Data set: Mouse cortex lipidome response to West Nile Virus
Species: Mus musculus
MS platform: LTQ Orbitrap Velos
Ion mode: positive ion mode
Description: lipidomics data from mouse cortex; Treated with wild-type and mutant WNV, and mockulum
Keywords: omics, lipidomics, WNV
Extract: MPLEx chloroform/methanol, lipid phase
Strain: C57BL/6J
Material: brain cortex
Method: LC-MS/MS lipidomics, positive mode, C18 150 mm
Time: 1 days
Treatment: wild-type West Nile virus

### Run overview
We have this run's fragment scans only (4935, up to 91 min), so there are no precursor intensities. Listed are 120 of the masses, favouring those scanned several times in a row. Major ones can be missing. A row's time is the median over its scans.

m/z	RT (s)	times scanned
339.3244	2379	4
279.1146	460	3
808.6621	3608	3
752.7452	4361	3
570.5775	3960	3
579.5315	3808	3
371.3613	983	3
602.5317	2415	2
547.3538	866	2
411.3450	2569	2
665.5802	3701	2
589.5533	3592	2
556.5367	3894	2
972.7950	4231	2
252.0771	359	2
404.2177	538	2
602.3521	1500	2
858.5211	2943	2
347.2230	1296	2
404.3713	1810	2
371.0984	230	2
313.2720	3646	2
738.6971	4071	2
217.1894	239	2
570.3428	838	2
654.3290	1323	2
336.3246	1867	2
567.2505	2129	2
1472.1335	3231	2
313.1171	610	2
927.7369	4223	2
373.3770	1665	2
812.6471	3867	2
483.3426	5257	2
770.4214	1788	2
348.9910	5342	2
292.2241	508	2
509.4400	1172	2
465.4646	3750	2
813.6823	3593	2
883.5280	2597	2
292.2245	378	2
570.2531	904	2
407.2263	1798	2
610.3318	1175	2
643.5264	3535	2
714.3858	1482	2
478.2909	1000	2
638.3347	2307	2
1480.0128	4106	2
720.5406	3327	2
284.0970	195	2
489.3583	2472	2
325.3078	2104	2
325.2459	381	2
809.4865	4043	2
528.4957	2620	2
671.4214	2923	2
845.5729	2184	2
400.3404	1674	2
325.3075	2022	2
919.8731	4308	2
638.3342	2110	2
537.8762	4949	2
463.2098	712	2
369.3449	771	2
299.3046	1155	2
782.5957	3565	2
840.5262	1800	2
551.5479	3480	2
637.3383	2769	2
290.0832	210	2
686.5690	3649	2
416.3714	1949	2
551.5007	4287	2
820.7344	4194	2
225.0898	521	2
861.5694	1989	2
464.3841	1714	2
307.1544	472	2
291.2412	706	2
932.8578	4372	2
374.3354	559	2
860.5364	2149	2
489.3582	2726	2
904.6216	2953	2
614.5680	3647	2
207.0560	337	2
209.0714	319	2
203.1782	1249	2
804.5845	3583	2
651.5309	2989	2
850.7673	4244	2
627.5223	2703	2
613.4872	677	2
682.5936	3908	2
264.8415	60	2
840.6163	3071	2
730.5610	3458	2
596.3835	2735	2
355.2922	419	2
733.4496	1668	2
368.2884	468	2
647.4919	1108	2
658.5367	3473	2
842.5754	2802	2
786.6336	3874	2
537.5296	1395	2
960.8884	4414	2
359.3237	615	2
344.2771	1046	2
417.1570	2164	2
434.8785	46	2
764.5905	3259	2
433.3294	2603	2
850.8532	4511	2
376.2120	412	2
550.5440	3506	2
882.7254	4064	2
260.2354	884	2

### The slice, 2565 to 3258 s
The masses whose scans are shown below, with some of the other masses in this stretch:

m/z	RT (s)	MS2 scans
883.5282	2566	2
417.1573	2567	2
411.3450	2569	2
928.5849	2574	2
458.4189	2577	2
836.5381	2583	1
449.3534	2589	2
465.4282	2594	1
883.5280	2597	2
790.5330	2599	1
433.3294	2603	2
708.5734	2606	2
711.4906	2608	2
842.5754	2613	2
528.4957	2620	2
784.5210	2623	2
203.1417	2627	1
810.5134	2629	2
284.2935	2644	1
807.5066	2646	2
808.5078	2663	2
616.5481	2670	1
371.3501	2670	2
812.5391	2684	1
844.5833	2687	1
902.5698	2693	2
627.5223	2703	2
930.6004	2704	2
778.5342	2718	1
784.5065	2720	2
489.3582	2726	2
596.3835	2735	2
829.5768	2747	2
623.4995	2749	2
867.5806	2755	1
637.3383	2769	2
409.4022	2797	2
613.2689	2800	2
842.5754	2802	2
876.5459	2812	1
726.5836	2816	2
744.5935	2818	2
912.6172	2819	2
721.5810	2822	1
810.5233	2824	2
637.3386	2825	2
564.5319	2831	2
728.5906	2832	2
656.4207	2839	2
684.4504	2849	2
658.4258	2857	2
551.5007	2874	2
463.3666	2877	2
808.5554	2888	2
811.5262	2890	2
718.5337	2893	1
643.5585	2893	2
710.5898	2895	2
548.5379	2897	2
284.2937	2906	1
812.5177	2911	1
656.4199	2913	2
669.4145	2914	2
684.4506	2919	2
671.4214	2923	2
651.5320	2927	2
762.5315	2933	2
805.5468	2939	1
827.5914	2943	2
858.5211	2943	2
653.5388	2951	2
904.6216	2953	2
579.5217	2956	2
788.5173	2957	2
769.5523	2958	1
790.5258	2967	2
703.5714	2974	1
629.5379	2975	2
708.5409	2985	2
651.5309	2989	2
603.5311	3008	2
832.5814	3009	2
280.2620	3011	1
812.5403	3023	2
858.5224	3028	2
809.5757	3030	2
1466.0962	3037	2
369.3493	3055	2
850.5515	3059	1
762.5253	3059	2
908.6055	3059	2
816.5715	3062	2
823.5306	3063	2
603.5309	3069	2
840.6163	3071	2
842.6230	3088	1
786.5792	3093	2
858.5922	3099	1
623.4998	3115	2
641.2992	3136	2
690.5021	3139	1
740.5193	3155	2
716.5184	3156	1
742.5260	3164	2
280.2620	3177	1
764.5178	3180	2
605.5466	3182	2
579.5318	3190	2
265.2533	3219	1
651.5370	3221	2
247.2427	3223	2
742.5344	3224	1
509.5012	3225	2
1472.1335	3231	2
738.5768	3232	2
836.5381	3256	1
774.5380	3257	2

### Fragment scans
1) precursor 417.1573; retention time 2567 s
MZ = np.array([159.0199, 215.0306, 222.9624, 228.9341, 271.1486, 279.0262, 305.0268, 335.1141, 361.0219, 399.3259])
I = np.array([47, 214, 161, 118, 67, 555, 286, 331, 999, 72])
Ion formula probably C19H31O6P2+. This scan alone may not settle the call. Some main peaks are unassigned, so the spectrum may be mixed.

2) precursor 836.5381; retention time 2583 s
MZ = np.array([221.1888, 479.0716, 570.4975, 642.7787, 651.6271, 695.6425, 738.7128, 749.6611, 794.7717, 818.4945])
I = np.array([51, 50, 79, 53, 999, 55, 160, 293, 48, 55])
Ion formula probably C46H79NO10P+. Another ion of the same compound would help confirm this. Some main peaks are unassigned, so the spectrum may be mixed.

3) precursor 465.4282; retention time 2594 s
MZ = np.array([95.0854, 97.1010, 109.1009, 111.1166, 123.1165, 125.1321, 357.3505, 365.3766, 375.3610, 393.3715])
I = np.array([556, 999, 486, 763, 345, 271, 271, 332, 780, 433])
Ion formula probably C30H57O3+.
Peaks: 393.3715 C26H49O2+ loss of C4H8O; 375.3610 C26H47O+ loss of C4H10O2; 365.3766 C25H49O+; 125.1321 C9H17+; 123.1165 C9H15+; 111.1166 C8H15+; 109.1009 C8H13+; 97.1010 C7H13+; 95.0854 C7H11+

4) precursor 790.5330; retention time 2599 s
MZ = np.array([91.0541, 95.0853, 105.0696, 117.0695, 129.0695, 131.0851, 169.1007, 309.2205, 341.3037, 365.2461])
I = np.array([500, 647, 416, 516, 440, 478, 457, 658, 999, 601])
Ion formula probably C45H77NO8P+.
Peaks: 341.3037 C21H41O3+; 309.2205 C22H29O+; 169.1007 C13H13+; 131.0851 C10H11+; 129.0695 C10H9+; 117.0695 C9H9+; 105.0696 C8H9+; 95.0853 C7H11+; 91.0541 C7H7+

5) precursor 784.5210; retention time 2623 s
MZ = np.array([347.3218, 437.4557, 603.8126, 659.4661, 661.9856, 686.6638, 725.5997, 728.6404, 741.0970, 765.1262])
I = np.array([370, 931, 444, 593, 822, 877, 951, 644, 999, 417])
Ion formula probably C48H70N3O6+. Another ion of the same compound would help confirm this. Some main peaks are unassigned, so the spectrum may be mixed.

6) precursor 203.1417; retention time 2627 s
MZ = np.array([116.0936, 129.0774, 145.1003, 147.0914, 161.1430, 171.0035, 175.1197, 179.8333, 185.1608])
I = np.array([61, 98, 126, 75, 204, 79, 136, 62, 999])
By mass alone: 147.0914 C9H11N2+, 145.1003 C11H13+. No formula scored well. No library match.

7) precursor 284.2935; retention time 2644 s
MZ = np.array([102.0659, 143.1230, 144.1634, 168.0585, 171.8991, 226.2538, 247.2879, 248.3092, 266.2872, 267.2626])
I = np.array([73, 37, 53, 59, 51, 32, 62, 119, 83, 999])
Ion formula probably C18H38NO+.

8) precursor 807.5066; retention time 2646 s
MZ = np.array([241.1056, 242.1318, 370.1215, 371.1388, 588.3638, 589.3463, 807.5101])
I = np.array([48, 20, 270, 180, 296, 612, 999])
Ion formula probably C48H69N3NaO6+. What was isolated is the M+1 isotope of that ion.

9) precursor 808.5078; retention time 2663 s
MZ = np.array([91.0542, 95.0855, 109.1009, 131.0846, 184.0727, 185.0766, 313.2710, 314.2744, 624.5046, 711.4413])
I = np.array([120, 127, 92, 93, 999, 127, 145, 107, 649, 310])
C44H75NO10P+; most likely C44H74NO10P as [M+H]+. No structure assigned.

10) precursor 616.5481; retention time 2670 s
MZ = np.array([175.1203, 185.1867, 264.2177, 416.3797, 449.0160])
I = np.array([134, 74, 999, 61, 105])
Tentative formulas, best first: C36H74NO6+, score 0.51. Top candidate: [M+NH4]+ of C36H70O6. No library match.

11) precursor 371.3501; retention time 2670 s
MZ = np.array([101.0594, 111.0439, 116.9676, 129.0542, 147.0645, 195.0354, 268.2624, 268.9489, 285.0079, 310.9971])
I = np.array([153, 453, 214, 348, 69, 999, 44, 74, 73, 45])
By mass alone: 111.0439 C6H7O2+, 101.0594 C5H9O2+. No formula scored well. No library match.

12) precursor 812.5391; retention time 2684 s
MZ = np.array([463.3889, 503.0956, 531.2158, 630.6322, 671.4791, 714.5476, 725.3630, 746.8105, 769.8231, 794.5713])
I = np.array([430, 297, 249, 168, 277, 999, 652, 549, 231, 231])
Ion formula probably C44H79NO10P+. Some main peaks are unassigned, so the spectrum may be mixed.

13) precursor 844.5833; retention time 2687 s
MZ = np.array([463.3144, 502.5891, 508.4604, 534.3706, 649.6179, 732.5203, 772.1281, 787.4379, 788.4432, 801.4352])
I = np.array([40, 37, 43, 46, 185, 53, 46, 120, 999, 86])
Ion formula probably C49H83NO8P+. This scan alone may not settle the call. Some main peaks are unassigned, so the spectrum may be mixed.

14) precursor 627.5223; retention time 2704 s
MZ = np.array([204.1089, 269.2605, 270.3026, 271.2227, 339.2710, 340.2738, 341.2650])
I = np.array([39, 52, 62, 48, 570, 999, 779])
Ion formula probably C41H69O4+. What was isolated is the M+2 isotope of that ion.

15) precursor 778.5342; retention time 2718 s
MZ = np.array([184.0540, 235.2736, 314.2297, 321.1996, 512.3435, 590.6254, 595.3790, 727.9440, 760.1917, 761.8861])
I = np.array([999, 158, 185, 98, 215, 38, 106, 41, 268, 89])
Ion formula probably C44H77NO8P+. This scan alone may not settle the call.

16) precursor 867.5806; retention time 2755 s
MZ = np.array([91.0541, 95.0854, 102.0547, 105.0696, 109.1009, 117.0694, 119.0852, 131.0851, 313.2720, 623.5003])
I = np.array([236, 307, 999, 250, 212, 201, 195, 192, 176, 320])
Likely the lipid PS 41:6 (C47H80NO10P, [M+NH4]+).
Peaks: 313.2720 C19H37O3+; 131.0851 C10H11+; 119.0852 C9H11+; 117.0694 C9H9+; 109.1009 C8H13+; 105.0696 C8H9+; 102.0547 C4H8NO2+; 95.0854 C7H11+; 91.0541 C7H7+

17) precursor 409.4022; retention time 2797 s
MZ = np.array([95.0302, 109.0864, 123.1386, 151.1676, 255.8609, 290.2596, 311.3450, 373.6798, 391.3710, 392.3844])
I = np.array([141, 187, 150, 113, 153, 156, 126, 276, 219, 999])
The ion is C27H53O2+. This scan alone may not settle the call.

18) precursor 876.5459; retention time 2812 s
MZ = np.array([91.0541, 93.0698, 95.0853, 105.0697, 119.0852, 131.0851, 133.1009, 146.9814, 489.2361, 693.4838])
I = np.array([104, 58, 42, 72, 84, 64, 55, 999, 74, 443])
By mass alone: 133.1009 C10H13+, 131.0851 C10H11+, 119.0852 C9H11+, 105.0697 C8H9+, 93.0698 C7H9+, 91.0541 C7H7+. No formula scored well. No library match.

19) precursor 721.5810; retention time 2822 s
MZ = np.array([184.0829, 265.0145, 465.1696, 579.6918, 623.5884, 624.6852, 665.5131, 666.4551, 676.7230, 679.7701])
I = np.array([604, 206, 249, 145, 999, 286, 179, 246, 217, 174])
Ion formula probably C39H82N2O7P+. This scan alone may not settle the call.

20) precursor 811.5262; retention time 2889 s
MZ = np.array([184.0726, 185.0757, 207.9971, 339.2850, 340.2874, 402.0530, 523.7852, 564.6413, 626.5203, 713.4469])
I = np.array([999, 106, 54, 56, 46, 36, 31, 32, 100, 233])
Ion formula probably C44H77NO10P+. What was isolated is the M+1 isotope of that ion.

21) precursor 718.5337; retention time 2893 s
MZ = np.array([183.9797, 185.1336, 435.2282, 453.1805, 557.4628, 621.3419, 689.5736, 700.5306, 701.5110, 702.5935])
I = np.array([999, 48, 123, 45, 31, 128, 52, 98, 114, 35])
Ion formula probably C39H77NO8P+.
Peaks: 701.5110 C39H74O8P+ loss of NH3

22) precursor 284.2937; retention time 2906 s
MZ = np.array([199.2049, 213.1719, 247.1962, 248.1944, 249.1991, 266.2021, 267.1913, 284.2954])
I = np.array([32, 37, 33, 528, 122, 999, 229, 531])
Ion formula probably C18H38NO+. Some main peaks are unassigned, so the spectrum may be mixed.

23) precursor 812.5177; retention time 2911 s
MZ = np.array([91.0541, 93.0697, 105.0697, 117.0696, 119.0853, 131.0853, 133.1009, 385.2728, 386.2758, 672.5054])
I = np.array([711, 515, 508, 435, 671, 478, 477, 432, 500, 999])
The ion is C47H75NO8P+. Class: Glycerophospholipids.
Peaks: 385.2728 C25H37O3+; 133.1009 C10H13+; 131.0853 C10H11+; 119.0853 C9H11+; 117.0696 C9H9+; 105.0697 C8H9+; 93.0697 C7H9+; 91.0541 C7H7+

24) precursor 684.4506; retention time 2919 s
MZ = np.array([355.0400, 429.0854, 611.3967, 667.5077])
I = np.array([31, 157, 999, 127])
Likely siloxane background ion. This scan alone may not settle the call.

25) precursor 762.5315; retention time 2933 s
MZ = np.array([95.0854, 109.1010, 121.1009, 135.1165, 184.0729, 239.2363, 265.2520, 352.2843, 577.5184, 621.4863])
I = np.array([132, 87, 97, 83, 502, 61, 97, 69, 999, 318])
By mass alone: 135.1165 C10H15+, 121.1009 C9H13+, 109.1010 C8H13+, 95.0854 C7H11+. No formula scored well. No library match.

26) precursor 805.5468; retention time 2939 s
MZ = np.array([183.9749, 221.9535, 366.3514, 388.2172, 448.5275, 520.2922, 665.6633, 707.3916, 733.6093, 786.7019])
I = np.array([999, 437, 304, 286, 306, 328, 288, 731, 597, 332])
Ion formula probably C45H78N2O8P+. Another ion of the same compound would help confirm this.

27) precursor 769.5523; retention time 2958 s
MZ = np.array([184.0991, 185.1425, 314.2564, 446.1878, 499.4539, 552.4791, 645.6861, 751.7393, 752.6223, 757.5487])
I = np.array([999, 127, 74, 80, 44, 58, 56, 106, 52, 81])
Ion formula probably C43H79NO8P+. What was isolated is the M+1 isotope of that ion.

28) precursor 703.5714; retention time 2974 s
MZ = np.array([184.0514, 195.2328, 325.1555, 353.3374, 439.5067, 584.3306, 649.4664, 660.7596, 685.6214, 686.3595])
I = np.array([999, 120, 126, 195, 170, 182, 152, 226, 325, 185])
Ion formula probably C39H80N2O6P+.

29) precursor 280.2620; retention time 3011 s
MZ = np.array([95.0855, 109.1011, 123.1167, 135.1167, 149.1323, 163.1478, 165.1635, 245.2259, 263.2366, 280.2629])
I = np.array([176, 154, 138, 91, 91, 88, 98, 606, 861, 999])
Likely the lipid FA 18:2 amide (C18H33NO, [M+H]+).
Peaks: 280.2629 precursor; 263.2366 C18H31O+ loss of NH3; 245.2259 C18H29+ loss of H2O + NH3; 165.1635 C12H21+; 163.1478 C12H19+; 149.1323 C11H17+; 135.1167 C10H15+; 123.1167 C9H15+; 109.1011 C8H13+; 95.0855 C7H11+

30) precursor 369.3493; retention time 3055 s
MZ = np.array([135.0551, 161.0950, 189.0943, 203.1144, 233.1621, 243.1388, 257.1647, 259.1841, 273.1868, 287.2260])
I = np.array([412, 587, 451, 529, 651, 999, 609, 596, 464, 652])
The ion is C27H45+. This scan alone may not settle the call. Some main peaks are unassigned, so the spectrum may be mixed.

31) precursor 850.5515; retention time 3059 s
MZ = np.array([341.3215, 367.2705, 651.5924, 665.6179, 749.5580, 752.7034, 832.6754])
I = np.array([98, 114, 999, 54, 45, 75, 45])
Ion formula probably C45H82NNaO10P+. Another ion of the same compound would help confirm this.
Peaks: 665.6179 C44H82NaO2+; 367.2705 C21H37NO4+•

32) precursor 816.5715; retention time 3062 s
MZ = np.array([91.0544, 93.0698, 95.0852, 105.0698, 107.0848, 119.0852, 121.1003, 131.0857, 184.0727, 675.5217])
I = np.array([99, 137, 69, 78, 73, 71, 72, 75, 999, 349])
Tentatively the lipid PS 38:2 (C44H82NO10P, [M+H]+). This scan alone may not settle the call.
Peaks: 184.0727 C5H15NO4P+; 131.0857 C10H11+; 121.1003 C9H13+; 119.0852 C9H11+; 107.0848 C8H11+; 105.0698 C8H9+; 95.0852 C7H11+; 93.0698 C7H9+; 91.0544 C7H7+

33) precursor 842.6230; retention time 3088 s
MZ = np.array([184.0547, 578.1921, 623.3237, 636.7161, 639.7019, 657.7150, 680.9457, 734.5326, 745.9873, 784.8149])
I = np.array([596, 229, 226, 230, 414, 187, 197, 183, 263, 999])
Ion formula probably C47H89NO9P+. This scan alone may not settle the call. Some main peaks are unassigned, so the spectrum may be mixed.

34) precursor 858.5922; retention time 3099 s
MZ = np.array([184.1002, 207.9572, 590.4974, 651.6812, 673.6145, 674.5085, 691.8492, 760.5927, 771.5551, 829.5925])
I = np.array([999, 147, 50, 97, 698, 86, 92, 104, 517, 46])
Ion formula probably C50H85NO8P+. This scan alone may not settle the call.
Peaks: 674.5085 C37H73NO7P+

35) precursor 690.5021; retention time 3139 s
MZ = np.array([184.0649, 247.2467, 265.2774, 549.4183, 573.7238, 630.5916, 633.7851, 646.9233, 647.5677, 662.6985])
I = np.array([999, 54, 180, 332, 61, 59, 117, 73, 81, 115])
Ion formula probably C37H73NO8P+.

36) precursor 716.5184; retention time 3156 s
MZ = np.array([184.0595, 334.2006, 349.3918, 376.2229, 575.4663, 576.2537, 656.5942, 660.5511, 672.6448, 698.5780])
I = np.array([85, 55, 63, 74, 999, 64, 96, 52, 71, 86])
Ion formula probably C39H75NO8P+. Class: Glycerophospholipids.
Peaks: 575.4663 C36H63O5+; 376.2229 C18H35NO5P+; 334.2006 C19H28NO4+; 184.0595 C8H10NO4+

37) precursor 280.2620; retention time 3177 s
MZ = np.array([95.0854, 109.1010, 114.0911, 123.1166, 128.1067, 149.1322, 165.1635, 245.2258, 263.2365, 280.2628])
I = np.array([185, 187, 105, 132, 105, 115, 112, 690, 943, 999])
Likely the lipid FA 18:2 amide (C18H33NO, [M+H]+).
Peaks: 280.2628 precursor; 263.2365 C18H31O+ loss of NH3; 245.2258 C18H29+ loss of H2O + NH3; 165.1635 C12H21+; 149.1322 C11H17+; 128.1067 C7H14NO+; 123.1166 C9H15+; 114.0911 C6H12NO+; 109.1010 C8H13+; 95.0854 C7H11+

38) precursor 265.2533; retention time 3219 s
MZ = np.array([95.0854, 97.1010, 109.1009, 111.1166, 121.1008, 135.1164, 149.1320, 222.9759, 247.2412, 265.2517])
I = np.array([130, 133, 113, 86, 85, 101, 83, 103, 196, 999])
By mass alone: 149.1320 C11H17+, 135.1164 C10H15+, 121.1008 C9H13+, 111.1166 C8H15+, 109.1009 C8H13+, 97.1010 C7H13+, 95.0854 C7H11+. No formula scored well. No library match.

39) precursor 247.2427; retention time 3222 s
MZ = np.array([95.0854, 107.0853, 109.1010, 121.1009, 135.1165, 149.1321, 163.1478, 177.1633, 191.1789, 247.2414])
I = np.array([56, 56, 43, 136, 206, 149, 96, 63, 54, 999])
By mass alone: 163.1478 C12H19+, 149.1321 C11H17+, 135.1165 C10H15+, 121.1009 C9H13+, 109.1010 C8H13+, 107.0853 C8H11+, 95.0854 C7H11+. No formula scored well. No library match.

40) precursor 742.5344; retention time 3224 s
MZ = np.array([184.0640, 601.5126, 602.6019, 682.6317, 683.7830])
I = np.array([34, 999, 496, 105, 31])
Ion formula probably C41H77NO8P+. Class: Glycerophospholipids.

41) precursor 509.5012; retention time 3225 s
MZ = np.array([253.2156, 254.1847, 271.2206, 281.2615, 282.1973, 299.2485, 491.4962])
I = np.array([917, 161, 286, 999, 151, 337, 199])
The ion is C32H65N2O2+. This scan alone may not settle the call.

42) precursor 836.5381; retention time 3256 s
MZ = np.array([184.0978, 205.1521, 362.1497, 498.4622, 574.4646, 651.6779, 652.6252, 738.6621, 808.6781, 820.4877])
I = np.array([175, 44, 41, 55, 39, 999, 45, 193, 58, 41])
Ion formula probably C46H79NO10P+. This scan alone may not settle the call. Some main peaks are unassigned, so the spectrum may be mixed.

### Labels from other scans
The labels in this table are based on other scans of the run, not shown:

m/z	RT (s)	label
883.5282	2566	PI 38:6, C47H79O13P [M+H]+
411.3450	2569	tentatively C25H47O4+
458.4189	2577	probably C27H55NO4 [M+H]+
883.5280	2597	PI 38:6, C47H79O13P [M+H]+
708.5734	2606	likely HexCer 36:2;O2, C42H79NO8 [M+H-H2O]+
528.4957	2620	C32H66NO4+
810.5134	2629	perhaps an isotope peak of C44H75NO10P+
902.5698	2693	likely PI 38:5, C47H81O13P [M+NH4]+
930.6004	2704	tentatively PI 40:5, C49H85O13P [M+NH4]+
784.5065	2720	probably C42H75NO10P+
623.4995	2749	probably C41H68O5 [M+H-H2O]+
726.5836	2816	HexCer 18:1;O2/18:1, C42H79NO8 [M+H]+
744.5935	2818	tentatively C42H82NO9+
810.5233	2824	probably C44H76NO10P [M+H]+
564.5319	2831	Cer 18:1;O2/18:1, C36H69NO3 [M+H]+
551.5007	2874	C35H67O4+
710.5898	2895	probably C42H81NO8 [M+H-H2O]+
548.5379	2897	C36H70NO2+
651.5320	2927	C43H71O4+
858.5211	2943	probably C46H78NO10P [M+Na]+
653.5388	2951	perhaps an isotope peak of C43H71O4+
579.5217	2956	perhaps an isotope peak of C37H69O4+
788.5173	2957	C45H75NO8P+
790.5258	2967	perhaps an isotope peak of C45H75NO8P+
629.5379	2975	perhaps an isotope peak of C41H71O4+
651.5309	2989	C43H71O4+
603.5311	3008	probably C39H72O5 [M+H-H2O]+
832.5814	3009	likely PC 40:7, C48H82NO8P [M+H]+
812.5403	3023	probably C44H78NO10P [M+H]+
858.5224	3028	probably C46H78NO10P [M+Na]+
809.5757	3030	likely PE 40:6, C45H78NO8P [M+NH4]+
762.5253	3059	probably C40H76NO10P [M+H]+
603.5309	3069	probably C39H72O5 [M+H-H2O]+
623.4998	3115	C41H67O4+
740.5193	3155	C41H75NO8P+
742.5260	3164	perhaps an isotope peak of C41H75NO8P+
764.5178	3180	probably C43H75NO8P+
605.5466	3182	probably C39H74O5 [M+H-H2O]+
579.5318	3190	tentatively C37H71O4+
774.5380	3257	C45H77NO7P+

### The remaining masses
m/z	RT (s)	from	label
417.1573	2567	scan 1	tentatively C19H31O6P2+ (the spectrum may be mixed)
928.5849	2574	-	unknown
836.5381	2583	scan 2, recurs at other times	tentatively C46H79NO10P+ (the spectrum may be mixed) (perhaps background, or a peak's tail)
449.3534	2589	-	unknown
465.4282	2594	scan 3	tentatively C30H57O3+
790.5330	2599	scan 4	tentatively C45H77NO8P+
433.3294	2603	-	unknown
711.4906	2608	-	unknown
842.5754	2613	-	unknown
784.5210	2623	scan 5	tentatively C48H70N3O6+ (the spectrum may be mixed)
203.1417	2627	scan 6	unknown
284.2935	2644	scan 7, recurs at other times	tentatively C18H38NO+ (perhaps background, or a peak's tail)
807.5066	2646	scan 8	perhaps an isotope peak of C48H69N3NaO6+
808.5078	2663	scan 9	probably C44H74NO10P [M+H]+
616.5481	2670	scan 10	unknown
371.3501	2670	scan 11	unknown
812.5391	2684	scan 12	tentatively C44H79NO10P+ (the spectrum may be mixed)
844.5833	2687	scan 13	tentatively C49H83NO8P+ (the spectrum may be mixed)
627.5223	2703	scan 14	perhaps an isotope peak of C41H69O4+
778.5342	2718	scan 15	tentatively C44H77NO8P+
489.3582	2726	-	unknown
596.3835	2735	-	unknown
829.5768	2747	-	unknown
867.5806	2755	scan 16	likely PS 41:6, C47H80NO10P [M+NH4]+
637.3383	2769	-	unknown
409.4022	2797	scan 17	probably C27H53O2+
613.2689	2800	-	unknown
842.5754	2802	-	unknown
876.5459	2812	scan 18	unknown
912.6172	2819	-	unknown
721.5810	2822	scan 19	tentatively C39H82N2O7P+
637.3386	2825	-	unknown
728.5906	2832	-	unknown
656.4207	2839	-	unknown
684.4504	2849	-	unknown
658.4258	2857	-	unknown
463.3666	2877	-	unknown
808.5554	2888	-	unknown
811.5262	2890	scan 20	perhaps an isotope peak of C44H77NO10P+
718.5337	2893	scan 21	tentatively C39H77NO8P+
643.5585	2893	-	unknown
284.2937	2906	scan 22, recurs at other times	tentatively C18H38NO+ (the spectrum may be mixed) (perhaps background, or a peak's tail)
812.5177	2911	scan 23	C47H75NO8P+
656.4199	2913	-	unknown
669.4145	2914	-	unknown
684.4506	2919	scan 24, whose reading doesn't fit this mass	unknown
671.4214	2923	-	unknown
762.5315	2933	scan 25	unknown
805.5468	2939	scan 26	tentatively C45H78N2O8P+
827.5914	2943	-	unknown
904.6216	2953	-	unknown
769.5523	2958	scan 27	perhaps an isotope peak of C43H79NO8P+
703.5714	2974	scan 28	tentatively C39H80N2O6P+
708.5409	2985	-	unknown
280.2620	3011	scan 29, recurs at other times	likely FA 18:2 amide, C18H33NO [M+H]+ (perhaps background, or a peak's tail)
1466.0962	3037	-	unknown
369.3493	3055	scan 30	probably C27H45+ (the spectrum may be mixed)
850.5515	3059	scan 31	tentatively C45H82NNaO10P+
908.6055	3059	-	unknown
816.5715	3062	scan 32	tentatively PS 38:2, C44H82NO10P [M+H]+
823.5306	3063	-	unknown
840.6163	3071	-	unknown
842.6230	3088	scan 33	tentatively C47H89NO9P+ (the spectrum may be mixed)
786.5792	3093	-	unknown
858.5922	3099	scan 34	tentatively C50H85NO8P+
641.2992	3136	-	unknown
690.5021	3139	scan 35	tentatively C37H73NO8P+
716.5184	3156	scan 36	tentatively C39H75NO8P+
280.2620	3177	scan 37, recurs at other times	likely FA 18:2 amide, C18H33NO [M+H]+ (perhaps background, or a peak's tail)
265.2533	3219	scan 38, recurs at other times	unknown (perhaps background, or a peak's tail)
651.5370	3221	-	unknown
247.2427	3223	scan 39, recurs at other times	unknown (perhaps background, or a peak's tail)
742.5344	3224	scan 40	tentatively C41H77NO8P+
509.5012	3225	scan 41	probably C32H65N2O2+
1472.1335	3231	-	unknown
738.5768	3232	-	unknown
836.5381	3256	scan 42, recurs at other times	tentatively C46H79NO10P+ (the spectrum may be mixed) (perhaps background, or a peak's tail)